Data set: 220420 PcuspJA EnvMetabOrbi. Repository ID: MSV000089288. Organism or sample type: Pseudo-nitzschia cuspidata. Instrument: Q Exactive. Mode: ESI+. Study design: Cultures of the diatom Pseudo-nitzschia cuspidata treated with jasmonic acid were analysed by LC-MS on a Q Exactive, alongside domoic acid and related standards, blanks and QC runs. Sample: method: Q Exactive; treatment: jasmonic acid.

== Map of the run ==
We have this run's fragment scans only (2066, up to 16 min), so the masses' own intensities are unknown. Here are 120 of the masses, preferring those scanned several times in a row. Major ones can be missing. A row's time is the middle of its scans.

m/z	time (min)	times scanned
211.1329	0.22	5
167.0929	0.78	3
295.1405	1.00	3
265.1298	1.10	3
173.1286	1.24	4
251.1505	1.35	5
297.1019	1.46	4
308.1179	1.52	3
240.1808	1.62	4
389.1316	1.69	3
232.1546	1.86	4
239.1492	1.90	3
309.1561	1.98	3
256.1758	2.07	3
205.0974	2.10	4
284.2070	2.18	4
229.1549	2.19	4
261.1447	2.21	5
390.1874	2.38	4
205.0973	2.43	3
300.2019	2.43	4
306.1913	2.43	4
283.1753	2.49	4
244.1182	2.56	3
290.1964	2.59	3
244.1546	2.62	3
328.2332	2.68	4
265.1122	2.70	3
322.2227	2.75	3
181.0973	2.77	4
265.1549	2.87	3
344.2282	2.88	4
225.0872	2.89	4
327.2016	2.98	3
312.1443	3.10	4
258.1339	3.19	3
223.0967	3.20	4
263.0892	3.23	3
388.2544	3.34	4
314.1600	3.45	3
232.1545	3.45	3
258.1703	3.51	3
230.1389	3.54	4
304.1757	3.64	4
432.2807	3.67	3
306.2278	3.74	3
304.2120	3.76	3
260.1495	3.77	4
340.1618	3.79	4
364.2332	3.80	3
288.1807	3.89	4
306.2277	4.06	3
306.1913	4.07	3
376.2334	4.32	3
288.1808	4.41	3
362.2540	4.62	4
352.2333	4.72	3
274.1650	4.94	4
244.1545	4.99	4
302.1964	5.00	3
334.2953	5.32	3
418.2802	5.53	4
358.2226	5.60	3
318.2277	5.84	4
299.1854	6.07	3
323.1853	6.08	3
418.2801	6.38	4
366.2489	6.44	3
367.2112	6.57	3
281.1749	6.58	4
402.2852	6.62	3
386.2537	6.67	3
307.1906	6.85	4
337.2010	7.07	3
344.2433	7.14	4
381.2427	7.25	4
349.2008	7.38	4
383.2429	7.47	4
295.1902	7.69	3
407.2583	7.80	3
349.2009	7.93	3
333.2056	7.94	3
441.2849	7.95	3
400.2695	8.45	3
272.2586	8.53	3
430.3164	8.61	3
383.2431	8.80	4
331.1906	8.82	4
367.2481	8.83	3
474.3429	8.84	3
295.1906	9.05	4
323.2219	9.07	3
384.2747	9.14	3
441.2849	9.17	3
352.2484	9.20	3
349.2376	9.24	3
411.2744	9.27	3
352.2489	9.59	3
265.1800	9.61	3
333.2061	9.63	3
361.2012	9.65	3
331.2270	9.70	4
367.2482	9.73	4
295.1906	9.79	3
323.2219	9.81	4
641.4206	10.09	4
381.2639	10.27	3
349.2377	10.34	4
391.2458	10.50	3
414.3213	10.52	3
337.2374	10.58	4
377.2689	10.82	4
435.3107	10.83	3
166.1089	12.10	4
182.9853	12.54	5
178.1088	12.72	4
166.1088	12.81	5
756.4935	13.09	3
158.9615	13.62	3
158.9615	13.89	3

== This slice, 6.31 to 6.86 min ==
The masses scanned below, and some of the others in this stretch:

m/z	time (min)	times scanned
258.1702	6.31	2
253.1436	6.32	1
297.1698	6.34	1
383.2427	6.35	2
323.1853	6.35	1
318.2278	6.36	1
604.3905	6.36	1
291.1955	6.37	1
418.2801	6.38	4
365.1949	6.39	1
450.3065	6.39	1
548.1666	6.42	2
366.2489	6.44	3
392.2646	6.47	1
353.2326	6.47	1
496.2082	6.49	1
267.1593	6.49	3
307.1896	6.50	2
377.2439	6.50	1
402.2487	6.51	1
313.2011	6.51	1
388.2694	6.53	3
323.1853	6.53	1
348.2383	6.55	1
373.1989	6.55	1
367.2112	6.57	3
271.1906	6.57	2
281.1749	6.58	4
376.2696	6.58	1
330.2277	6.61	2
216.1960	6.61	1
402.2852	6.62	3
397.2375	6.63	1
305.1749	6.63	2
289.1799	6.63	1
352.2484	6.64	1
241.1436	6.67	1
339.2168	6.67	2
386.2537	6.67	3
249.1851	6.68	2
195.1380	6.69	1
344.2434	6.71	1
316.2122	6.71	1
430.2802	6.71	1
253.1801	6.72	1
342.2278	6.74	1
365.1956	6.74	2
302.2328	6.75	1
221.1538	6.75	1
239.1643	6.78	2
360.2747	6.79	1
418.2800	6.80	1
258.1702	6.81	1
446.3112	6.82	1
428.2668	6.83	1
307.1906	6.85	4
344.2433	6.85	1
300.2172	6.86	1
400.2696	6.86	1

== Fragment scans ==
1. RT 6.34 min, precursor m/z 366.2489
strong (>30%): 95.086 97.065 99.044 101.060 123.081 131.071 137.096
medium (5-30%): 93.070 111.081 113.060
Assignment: Likely formula C17H32O7 ([M+NH4]+, ion C17H36NO7+).
Peaks:
  m/z 93.070 C7H9+
  m/z 95.086 C7H11+
  m/z 97.065 C6H9O+
  m/z 99.044 C5H7O2+
  m/z 101.060 C5H9O2+
  m/z 111.081 C7H11O+
  m/z 113.060 C6H9O2+
  m/z 131.071 C6H11O3+

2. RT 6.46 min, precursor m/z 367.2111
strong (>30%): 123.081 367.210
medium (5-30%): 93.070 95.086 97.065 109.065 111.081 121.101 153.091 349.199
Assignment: Neutral losses: H2O to 349.199. Ranked ion formulas (unconfirmed): C20H31O6+, score 0.73. If C20H31O6+: peaks explained: 153.091 C9H13O2+, 111.081 C7H11O+, 109.065 C7H9O+, 97.065 C6H9O+, 95.086 C7H11+, 93.070 C7H9+. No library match.

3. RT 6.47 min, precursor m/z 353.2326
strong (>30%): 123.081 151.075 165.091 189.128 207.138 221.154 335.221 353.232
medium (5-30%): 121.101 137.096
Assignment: Composition C20H33O5+; not identified further.
Peaks:
  m/z 151.075 C9H11O2+
  m/z 165.091 C10H13O2+ loss of C10H20O3
  m/z 189.128 C13H17O+ loss of C7H16O4
  m/z 207.138 C13H19O2+ loss of C7H14O3
  m/z 221.154 C14H21O2+ loss of C6H12O3
  m/z 335.221 C20H31O4+ loss of H2O
  m/z 353.232 C20H33O5+ (precursor)

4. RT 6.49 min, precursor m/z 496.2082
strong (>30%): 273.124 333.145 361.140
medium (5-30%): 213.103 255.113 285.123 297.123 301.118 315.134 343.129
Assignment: Likely formula C26H29N3O7 ([M+H]+, ion C26H30N3O7+). Class: Tetrapyrroles and derivatives.
Peaks:
  m/z 213.103 C13H13N2O+
  m/z 255.113 C15H15N2O2+
  m/z 273.124 C15H17N2O3+
  m/z 285.123 C16H17N2O3+
  m/z 297.123 C17H17N2O3+ loss of C9H13NO4
  m/z 301.118 C16H17N2O4+ loss of C10H13NO3
  m/z 315.134 C17H19N2O4+ loss of C9H11NO3
  m/z 333.145 C17H21N2O5+ loss of C9H9NO2
  m/z 343.129 C18H19N2O5+ loss of C8H11NO2
  m/z 361.140 C18H21N2O6+ loss of C8H9NO

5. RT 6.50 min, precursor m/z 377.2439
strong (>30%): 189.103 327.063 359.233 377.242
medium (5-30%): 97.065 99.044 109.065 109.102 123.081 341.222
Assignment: Neutral losses: H2O to 359.233, 2 H2O to 341.222. Low-mass fragments fit 109.102 C8H13+, 109.065 C7H9O+, 99.044 C5H7O2+, 97.065 C6H9O+. Formula: undetermined. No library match.

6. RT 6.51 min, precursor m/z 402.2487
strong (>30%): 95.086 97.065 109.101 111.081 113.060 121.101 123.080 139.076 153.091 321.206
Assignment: Tentative composition C20H36NO7+.
Peaks:
  m/z 95.086 C7H11+
  m/z 97.065 C6H9O+
  m/z 109.101 C8H13+
  m/z 111.081 C7H11O+
  m/z 113.060 C6H9O2+
  m/z 139.076 C8H11O2+
  m/z 153.091 C9H13O2+
  m/z 321.206 C19H29O4+

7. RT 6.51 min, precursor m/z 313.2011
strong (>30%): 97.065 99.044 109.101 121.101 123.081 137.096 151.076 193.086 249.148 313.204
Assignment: Composition C17H29O5+; not identified further.
Peaks:
  m/z 97.065 C6H9O+
  m/z 99.044 C5H7O2+
  m/z 109.101 C8H13+
  m/z 151.076 C9H11O2+ loss of C8H18O3
  m/z 249.148 C15H21O3+
  m/z 313.204 C17H29O5+ (precursor)

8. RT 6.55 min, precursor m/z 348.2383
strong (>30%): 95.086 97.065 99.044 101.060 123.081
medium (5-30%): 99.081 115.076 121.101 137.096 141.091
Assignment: Composition C17H34NO6+; not identified further. Another ion of the same compound would help confirm this.
Peaks:
  m/z 95.086 C7H11+
  m/z 97.065 C6H9O+
  m/z 99.044 C5H7O2+
  m/z 99.081 C6H11O+
  m/z 101.060 C5H9O2+
  m/z 115.076 C6H11O2+
  m/z 141.091 C8H13O2+

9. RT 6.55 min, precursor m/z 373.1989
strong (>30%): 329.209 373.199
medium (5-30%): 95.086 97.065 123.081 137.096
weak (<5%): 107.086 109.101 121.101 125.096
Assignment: Likely formula C20H30O5 ([M+Na]+, ion C20H30NaO5+).
Peaks:
  m/z 95.086 C7H11+
  m/z 97.065 C6H9O+
  m/z 107.086 C8H11+
  m/z 109.101 C8H13+
  m/z 125.096 C8H13O+
  m/z 329.209 C19H30NaO3+ loss of CO2
  m/z 373.199 C20H30NaO5+ (precursor)

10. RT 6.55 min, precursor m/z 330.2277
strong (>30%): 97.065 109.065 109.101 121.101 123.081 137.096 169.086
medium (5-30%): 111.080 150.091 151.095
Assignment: Composition C17H32NO5+; not identified further.
Peaks:
  m/z 97.065 C6H9O+
  m/z 109.065 C7H9O+
  m/z 109.101 C8H13+
  m/z 111.080 C7H11O+
  m/z 150.091 C9H12NO+
  m/z 169.086 C9H13O3+ loss of C8H19NO2

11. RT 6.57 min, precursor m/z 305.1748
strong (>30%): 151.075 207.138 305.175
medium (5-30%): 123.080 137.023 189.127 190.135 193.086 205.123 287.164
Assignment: Composition C18H25O4+; not identified further.
Peaks:
  m/z 137.023 C7H5O3+ loss of C11H20O
  m/z 151.075 C9H11O2+ loss of C9H14O2
  m/z 189.127 C13H17O+ loss of C5H8O3
  m/z 190.135 C13H18O+•
  m/z 193.086 C11H13O3+ loss of C7H12O
  m/z 205.123 C13H17O2+ loss of C5H8O2
  m/z 207.138 C13H19O2+ loss of C5H6O2
  m/z 287.164 C18H23O3+ loss of H2O
  m/z 305.175 C18H25O4+ (precursor)

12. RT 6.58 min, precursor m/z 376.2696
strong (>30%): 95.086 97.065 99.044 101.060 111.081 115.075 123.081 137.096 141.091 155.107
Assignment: Likely formula C19H34O6 ([M+NH4]+, ion C19H38NO6+).
Peaks:
  m/z 95.086 C7H11+
  m/z 97.065 C6H9O+
  m/z 99.044 C5H7O2+
  m/z 101.060 C5H9O2+
  m/z 111.081 C7H11O+
  m/z 115.075 C6H11O2+
  m/z 141.091 C8H13O2+
  m/z 155.107 C9H15O2+

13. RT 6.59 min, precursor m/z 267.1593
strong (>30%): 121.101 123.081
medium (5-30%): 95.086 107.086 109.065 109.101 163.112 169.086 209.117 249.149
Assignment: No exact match. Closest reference: artemisinin, CC1CCC2C(C)C(=O)OC3OC4(C)CCC1C32OO4 ([M+H-H2O]+ 265.1434), shifted by +2.0157 (+H2). (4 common, 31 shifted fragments) Ion formula C15H23O4+. The scaffold is a hypothesis.
Peaks:
  m/z 95.086 C7H11+ loss of C8H12O4
  m/z 107.086 C8H11+ loss of C7H12O4
  m/z 109.065 C7H9O+ loss of C8H14O3
  m/z 109.101 C8H13+ loss of C7H10O4
  m/z 163.112 C11H15O+ loss of C4H8O3
  m/z 209.117 C12H17O3+ loss of C3H6O
  m/z 249.149 C15H21O3+ loss of H2O

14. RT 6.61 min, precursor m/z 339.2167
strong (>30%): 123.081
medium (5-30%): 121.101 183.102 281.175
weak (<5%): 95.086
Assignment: Composition C19H31O5+; not identified further.
Peaks:
  m/z 95.086 C7H11+
  m/z 183.102 C10H15O3+ loss of C9H16O2
  m/z 281.175 C16H25O4+ loss of C3H6O

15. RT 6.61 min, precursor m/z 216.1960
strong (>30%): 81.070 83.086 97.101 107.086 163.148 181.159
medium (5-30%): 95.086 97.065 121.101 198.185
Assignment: Composition C12H26NO2+; not identified further.
Peaks:
  m/z 81.070 C6H9+
  m/z 83.086 C6H11+ loss of C6H15NO2
  m/z 95.086 C7H11+
  m/z 97.065 C6H9O+
  m/z 97.101 C7H13+ loss of C5H13NO2
  m/z 107.086 C8H11+
  m/z 163.148 C12H19+ loss of 2 H2O + NH3
  m/z 181.159 C12H21O+ loss of H2O + NH3
  m/z 198.185 C12H24NO+ loss of H2O

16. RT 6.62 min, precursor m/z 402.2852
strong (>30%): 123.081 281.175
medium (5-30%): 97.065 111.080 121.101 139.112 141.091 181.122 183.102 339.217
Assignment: Likely formula C21H36O6 ([M+NH4]+, ion C21H40NO6+). This scan alone may not settle the call.
Peaks:
  m/z 97.065 C6H9O+
  m/z 111.080 C7H11O+
  m/z 139.112 C9H15O+
  m/z 141.091 C8H13O2+
  m/z 181.122 C11H17O2+
  m/z 183.102 C10H15O3+
  m/z 339.217 C19H31O5+

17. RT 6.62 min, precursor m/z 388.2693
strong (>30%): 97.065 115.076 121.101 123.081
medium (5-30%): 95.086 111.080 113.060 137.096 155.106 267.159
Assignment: Tentative composition C20H38NO6+. This spectrum alone may not be enough to confirm it.
Peaks:
  m/z 95.086 C7H11+
  m/z 97.065 C6H9O+
  m/z 111.080 C7H11O+
  m/z 113.060 C6H9O2+
  m/z 115.076 C6H11O2+
  m/z 155.106 C9H15O2+

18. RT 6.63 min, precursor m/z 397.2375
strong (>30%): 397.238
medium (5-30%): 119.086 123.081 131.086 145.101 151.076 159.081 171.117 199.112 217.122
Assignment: Composition C25H33O4+; not identified further.
Peaks:
  m/z 119.086 C9H11+
  m/z 131.086 C10H11+
  m/z 145.101 C11H13+
  m/z 151.076 C9H11O2+
  m/z 159.081 C11H11O+
  m/z 171.117 C13H15+
  m/z 199.112 C14H15O+ loss of C11H18O3
  m/z 217.122 C14H17O2+ loss of C11H16O2
  m/z 397.238 C25H33O4+ (precursor)

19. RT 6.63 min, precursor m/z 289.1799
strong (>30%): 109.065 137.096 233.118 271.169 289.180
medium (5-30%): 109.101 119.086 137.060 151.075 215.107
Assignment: Composition C18H25O3+; not identified further.
Peaks:
  m/z 109.065 C7H9O+ loss of C11H16O2
  m/z 109.101 C8H13+ loss of C10H12O3
  m/z 119.086 C9H11+ loss of C9H14O3
  m/z 137.060 C8H9O2+ loss of C10H16O
  m/z 151.075 C9H11O2+ loss of C9H14O
  m/z 215.107 C14H15O2+ loss of C4H10O
  m/z 233.118 C14H17O3+ loss of C4H8
  m/z 271.169 C18H23O2+ loss of H2O
  m/z 289.180 C18H25O3+ (precursor)

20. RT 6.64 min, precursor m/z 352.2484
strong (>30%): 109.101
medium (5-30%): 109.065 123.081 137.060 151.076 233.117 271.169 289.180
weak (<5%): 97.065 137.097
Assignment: Likely formula C20H30O4 ([M+NH4]+, ion C20H34NO4+). Class: Prenol lipids.
Peaks:
  m/z 97.065 C6H9O+
  m/z 109.065 C7H9O+
  m/z 109.101 C8H13+
  m/z 137.060 C8H9O2+
  m/z 151.076 C9H11O2+
  m/z 271.169 C18H23O2+
  m/z 289.180 C18H25O3+

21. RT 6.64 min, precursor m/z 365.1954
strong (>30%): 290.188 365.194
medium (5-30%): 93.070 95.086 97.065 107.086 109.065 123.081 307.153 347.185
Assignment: Neutral losses: H2O to 347.185. Ranked ion formulas (unconfirmed): C20H29O6+, score 0.82. Top candidate: [M+H]+ of C20H28O6. If C20H29O6+: assigned product ions: 347.185 C20H27O5+, 109.065 C7H9O+, 107.086 C8H11+, 97.065 C6H9O+, 95.086 C7H11+, 93.070 C7H9+. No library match.

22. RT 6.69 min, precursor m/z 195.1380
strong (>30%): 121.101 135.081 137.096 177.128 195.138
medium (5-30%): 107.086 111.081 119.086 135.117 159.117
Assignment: Composition C12H19O2+; not identified further.
Peaks:
  m/z 107.086 C8H11+ loss of C4H8O2
  m/z 111.081 C7H11O+ loss of C5H8O
  m/z 119.086 C9H11+ loss of C3H8O2
  m/z 135.081 C9H11O+ loss of C3H8O
  m/z 135.117 C10H15+ loss of C2H4O2
  m/z 177.128 C12H17O+ loss of H2O
  m/z 195.138 C12H19O2+ (precursor)

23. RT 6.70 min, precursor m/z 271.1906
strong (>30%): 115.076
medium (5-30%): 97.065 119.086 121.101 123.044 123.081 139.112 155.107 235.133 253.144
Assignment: Likely formula C15H26O4 ([M+H]+, ion C15H27O4+).
Peaks:
  m/z 97.065 C6H9O+ loss of C9H18O3
  m/z 115.076 C6H11O2+ loss of C9H16O2
  m/z 119.086 C9H11+
  m/z 123.044 C7H7O2+
  m/z 139.112 C9H15O+ loss of C6H12O3
  m/z 155.107 C9H15O2+ loss of C6H12O2

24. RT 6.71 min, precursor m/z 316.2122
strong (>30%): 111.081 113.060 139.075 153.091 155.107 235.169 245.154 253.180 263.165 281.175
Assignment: Composition C16H30NO5+; not identified further.
Peaks:
  m/z 111.081 C7H11O+
  m/z 113.060 C6H9O2+
  m/z 139.075 C8H11O2+ loss of C8H19NO3
  m/z 153.091 C9H13O2+ loss of C7H17NO3
  m/z 155.107 C9H15O2+ loss of C7H15NO3
  m/z 235.169 C15H23O2+
  m/z 245.154 C16H21O2+
  m/z 253.180 C15H25O3+ loss of CH5NO2
  m/z 263.165 C16H23O3+ loss of 2 H2O + NH3
  m/z 281.175 C16H25O4+ loss of H2O + NH3

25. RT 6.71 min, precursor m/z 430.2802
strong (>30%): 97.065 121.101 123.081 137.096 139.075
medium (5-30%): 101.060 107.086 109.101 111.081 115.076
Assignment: Tentative composition C22H40NO7+.
Peaks:
  m/z 97.065 C6H9O+
  m/z 101.060 C5H9O2+
  m/z 107.086 C8H11+
  m/z 109.101 C8H13+
  m/z 111.081 C7H11O+
  m/z 115.076 C6H11O2+
  m/z 139.075 C8H11O2+

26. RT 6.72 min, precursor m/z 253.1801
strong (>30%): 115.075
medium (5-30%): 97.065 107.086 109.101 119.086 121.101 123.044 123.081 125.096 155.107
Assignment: Composition C15H25O3+; not identified further.
Peaks:
  m/z 97.065 C6H9O+ loss of C9H16O2
  m/z 107.086 C8H11+ loss of C7H14O3
  m/z 109.101 C8H13+ loss of C7H12O3
  m/z 115.075 C6H11O2+ loss of C9H14O
  m/z 119.086 C9H11+ loss of C6H14O3
  m/z 123.044 C7H7O2+ loss of C8H18O
  m/z 125.096 C8H13O+ loss of C7H12O2
  m/z 155.107 C9H15O2+ loss of C6H10O

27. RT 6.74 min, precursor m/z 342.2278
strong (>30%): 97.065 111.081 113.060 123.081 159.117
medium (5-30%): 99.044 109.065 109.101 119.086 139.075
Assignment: Composition C18H32NO5+; not identified further.
Peaks:
  m/z 97.065 C6H9O+
  m/z 99.044 C5H7O2+
  m/z 109.065 C7H9O+
  m/z 109.101 C8H13+
  m/z 111.081 C7H11O+
  m/z 113.060 C6H9O2+
  m/z 119.086 C9H11+
  m/z 139.075 C8H11O2+

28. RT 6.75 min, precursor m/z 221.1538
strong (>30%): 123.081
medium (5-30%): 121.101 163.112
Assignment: Composition C14H21O2+; not identified further.
Peaks:
  m/z 163.112 C11H15O+ loss of C3H6O

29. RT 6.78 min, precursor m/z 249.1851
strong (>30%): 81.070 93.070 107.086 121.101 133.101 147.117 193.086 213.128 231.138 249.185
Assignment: Composition C16H25O2+; not identified further.
Peaks:
  m/z 81.070 C6H9+ loss of C10H16O2
  m/z 93.070 C7H9+ loss of C9H16O2
  m/z 107.086 C8H11+ loss of C8H14O2
  m/z 147.117 C11H15+ loss of C5H10O2
  m/z 249.185 C16H25O2+ (precursor)

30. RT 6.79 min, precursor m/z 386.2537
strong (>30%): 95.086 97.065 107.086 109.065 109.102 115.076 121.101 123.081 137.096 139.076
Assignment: Composition C20H36NO6+; not identified further.
Peaks:
  m/z 95.086 C7H11+
  m/z 97.065 C6H9O+
  m/z 107.086 C8H11+
  m/z 109.065 C7H9O+
  m/z 109.102 C8H13+
  m/z 115.076 C6H11O2+
  m/z 139.076 C8H11O2+

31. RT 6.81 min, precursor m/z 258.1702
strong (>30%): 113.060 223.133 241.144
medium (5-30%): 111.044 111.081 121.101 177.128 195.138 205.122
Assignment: Composition C13H24NO4+; not identified further.
Peaks:
  m/z 111.044 C6H7O2+ loss of C7H17NO2
  m/z 111.081 C7H11O+ loss of C6H13NO3
  m/z 113.060 C6H9O2+ loss of C7H15NO2
  m/z 177.128 C12H17O+
  m/z 195.138 C12H19O2+ loss of CH5NO2
  m/z 205.122 C13H17O2+ loss of 2 H2O + NH3
  m/z 223.133 C13H19O3+ loss of H2O + NH3
  m/z 241.144 C13H21O4+ loss of NH3

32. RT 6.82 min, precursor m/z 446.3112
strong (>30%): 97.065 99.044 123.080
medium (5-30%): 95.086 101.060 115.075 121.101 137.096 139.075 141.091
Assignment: Ranked ion formulas (unconfirmed): C23H44NO7+, score 0.85. If C23H44NO7+: assigned product ions: 141.091 C8H13O2+, 139.075 C8H11O2+, 115.075 C6H11O2+, 101.060 C5H9O2+, 99.044 C5H7O2+, 97.065 C6H9O+, 95.086 C7H11+. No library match.

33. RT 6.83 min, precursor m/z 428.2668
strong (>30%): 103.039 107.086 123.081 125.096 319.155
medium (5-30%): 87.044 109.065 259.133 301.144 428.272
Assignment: Low-mass fragments fit 125.096 C8H13O+, 109.065 C7H9O+, 107.086 C8H11+, 103.039 C4H7O3+, 87.044 C4H7O2+. Formula: undetermined. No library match.

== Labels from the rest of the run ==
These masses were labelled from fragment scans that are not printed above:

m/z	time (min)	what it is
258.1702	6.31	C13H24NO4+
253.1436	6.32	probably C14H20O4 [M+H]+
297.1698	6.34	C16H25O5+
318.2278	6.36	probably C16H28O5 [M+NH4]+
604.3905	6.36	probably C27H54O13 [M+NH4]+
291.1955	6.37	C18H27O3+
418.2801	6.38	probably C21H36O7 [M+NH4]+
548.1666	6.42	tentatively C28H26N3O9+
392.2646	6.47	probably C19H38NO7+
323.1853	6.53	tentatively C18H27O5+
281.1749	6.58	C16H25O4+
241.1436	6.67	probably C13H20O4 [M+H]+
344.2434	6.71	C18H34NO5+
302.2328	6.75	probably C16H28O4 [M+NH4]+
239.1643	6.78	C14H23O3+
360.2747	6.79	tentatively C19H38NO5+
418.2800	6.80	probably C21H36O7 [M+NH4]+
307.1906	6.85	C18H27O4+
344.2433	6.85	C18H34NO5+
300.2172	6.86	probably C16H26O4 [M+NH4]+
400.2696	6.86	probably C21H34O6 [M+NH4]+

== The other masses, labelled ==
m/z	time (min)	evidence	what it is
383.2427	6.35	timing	probably [M+H-H2O]+ of the molecule that gives 418.2801 (C21H36O7)
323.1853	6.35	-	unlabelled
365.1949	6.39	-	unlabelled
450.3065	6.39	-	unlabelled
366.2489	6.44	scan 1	probably C17H32O7 [M+NH4]+
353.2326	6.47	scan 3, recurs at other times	C20H33O5+ (perhaps background, or a peak's tail)
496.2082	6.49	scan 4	probably C26H29N3O7 [M+H]+
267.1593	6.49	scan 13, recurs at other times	C15H23O4+ (perhaps background, or a peak's tail)
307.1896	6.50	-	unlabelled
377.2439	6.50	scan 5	unlabelled
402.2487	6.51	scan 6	tentatively C20H36NO7+
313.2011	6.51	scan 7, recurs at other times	C17H29O5+ (perhaps background, or a peak's tail)
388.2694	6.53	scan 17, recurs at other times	tentatively C20H38NO6+ (perhaps background, or a peak's tail)
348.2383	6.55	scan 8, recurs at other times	probably C17H34NO6+ (perhaps background, or a peak's tail)
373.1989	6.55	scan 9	probably C20H30O5 [M+Na]+
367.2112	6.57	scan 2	unlabelled
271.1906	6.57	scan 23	probably C15H26O4 [M+H]+
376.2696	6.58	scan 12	probably C19H34O6 [M+NH4]+
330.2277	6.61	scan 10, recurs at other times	C17H32NO5+ (perhaps background, or a peak's tail)
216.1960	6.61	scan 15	C12H26NO2+
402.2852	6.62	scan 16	probably C21H36O6 [M+NH4]+
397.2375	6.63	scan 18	C25H33O4+
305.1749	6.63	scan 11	C18H25O4+
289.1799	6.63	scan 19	C18H25O3+
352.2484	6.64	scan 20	probably C20H30O4 [M+NH4]+
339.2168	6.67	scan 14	C19H31O5+
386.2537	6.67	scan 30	C20H36NO6+
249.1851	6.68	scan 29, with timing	probably [M+H-2H2O]+ of the molecule that gives 302.2328 (C16H28O4)
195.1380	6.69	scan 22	C12H19O2+
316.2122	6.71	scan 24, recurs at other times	C16H30NO5+ (perhaps background, or a peak's tail)
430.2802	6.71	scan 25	tentatively C22H40NO7+
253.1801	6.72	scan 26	C15H25O3+
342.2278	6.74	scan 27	C18H32NO5+
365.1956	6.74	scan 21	unlabelled
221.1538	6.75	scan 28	C14H21O2+
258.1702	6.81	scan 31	C13H24NO4+
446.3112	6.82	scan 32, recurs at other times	unlabelled (perhaps background, or a peak's tail)
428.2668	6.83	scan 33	unlabelled

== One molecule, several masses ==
- At 6.38 min, 2 masses probably come from one molecule, C21H36O7: 418.2801 [M+NH4]+ and 383.2427 [M+H-H2O]+.
- At 6.75 min, 2 masses probably come from one molecule, C16H28O4: 302.2328 [M+NH4]+ and 249.1851 [M+H-2H2O]+.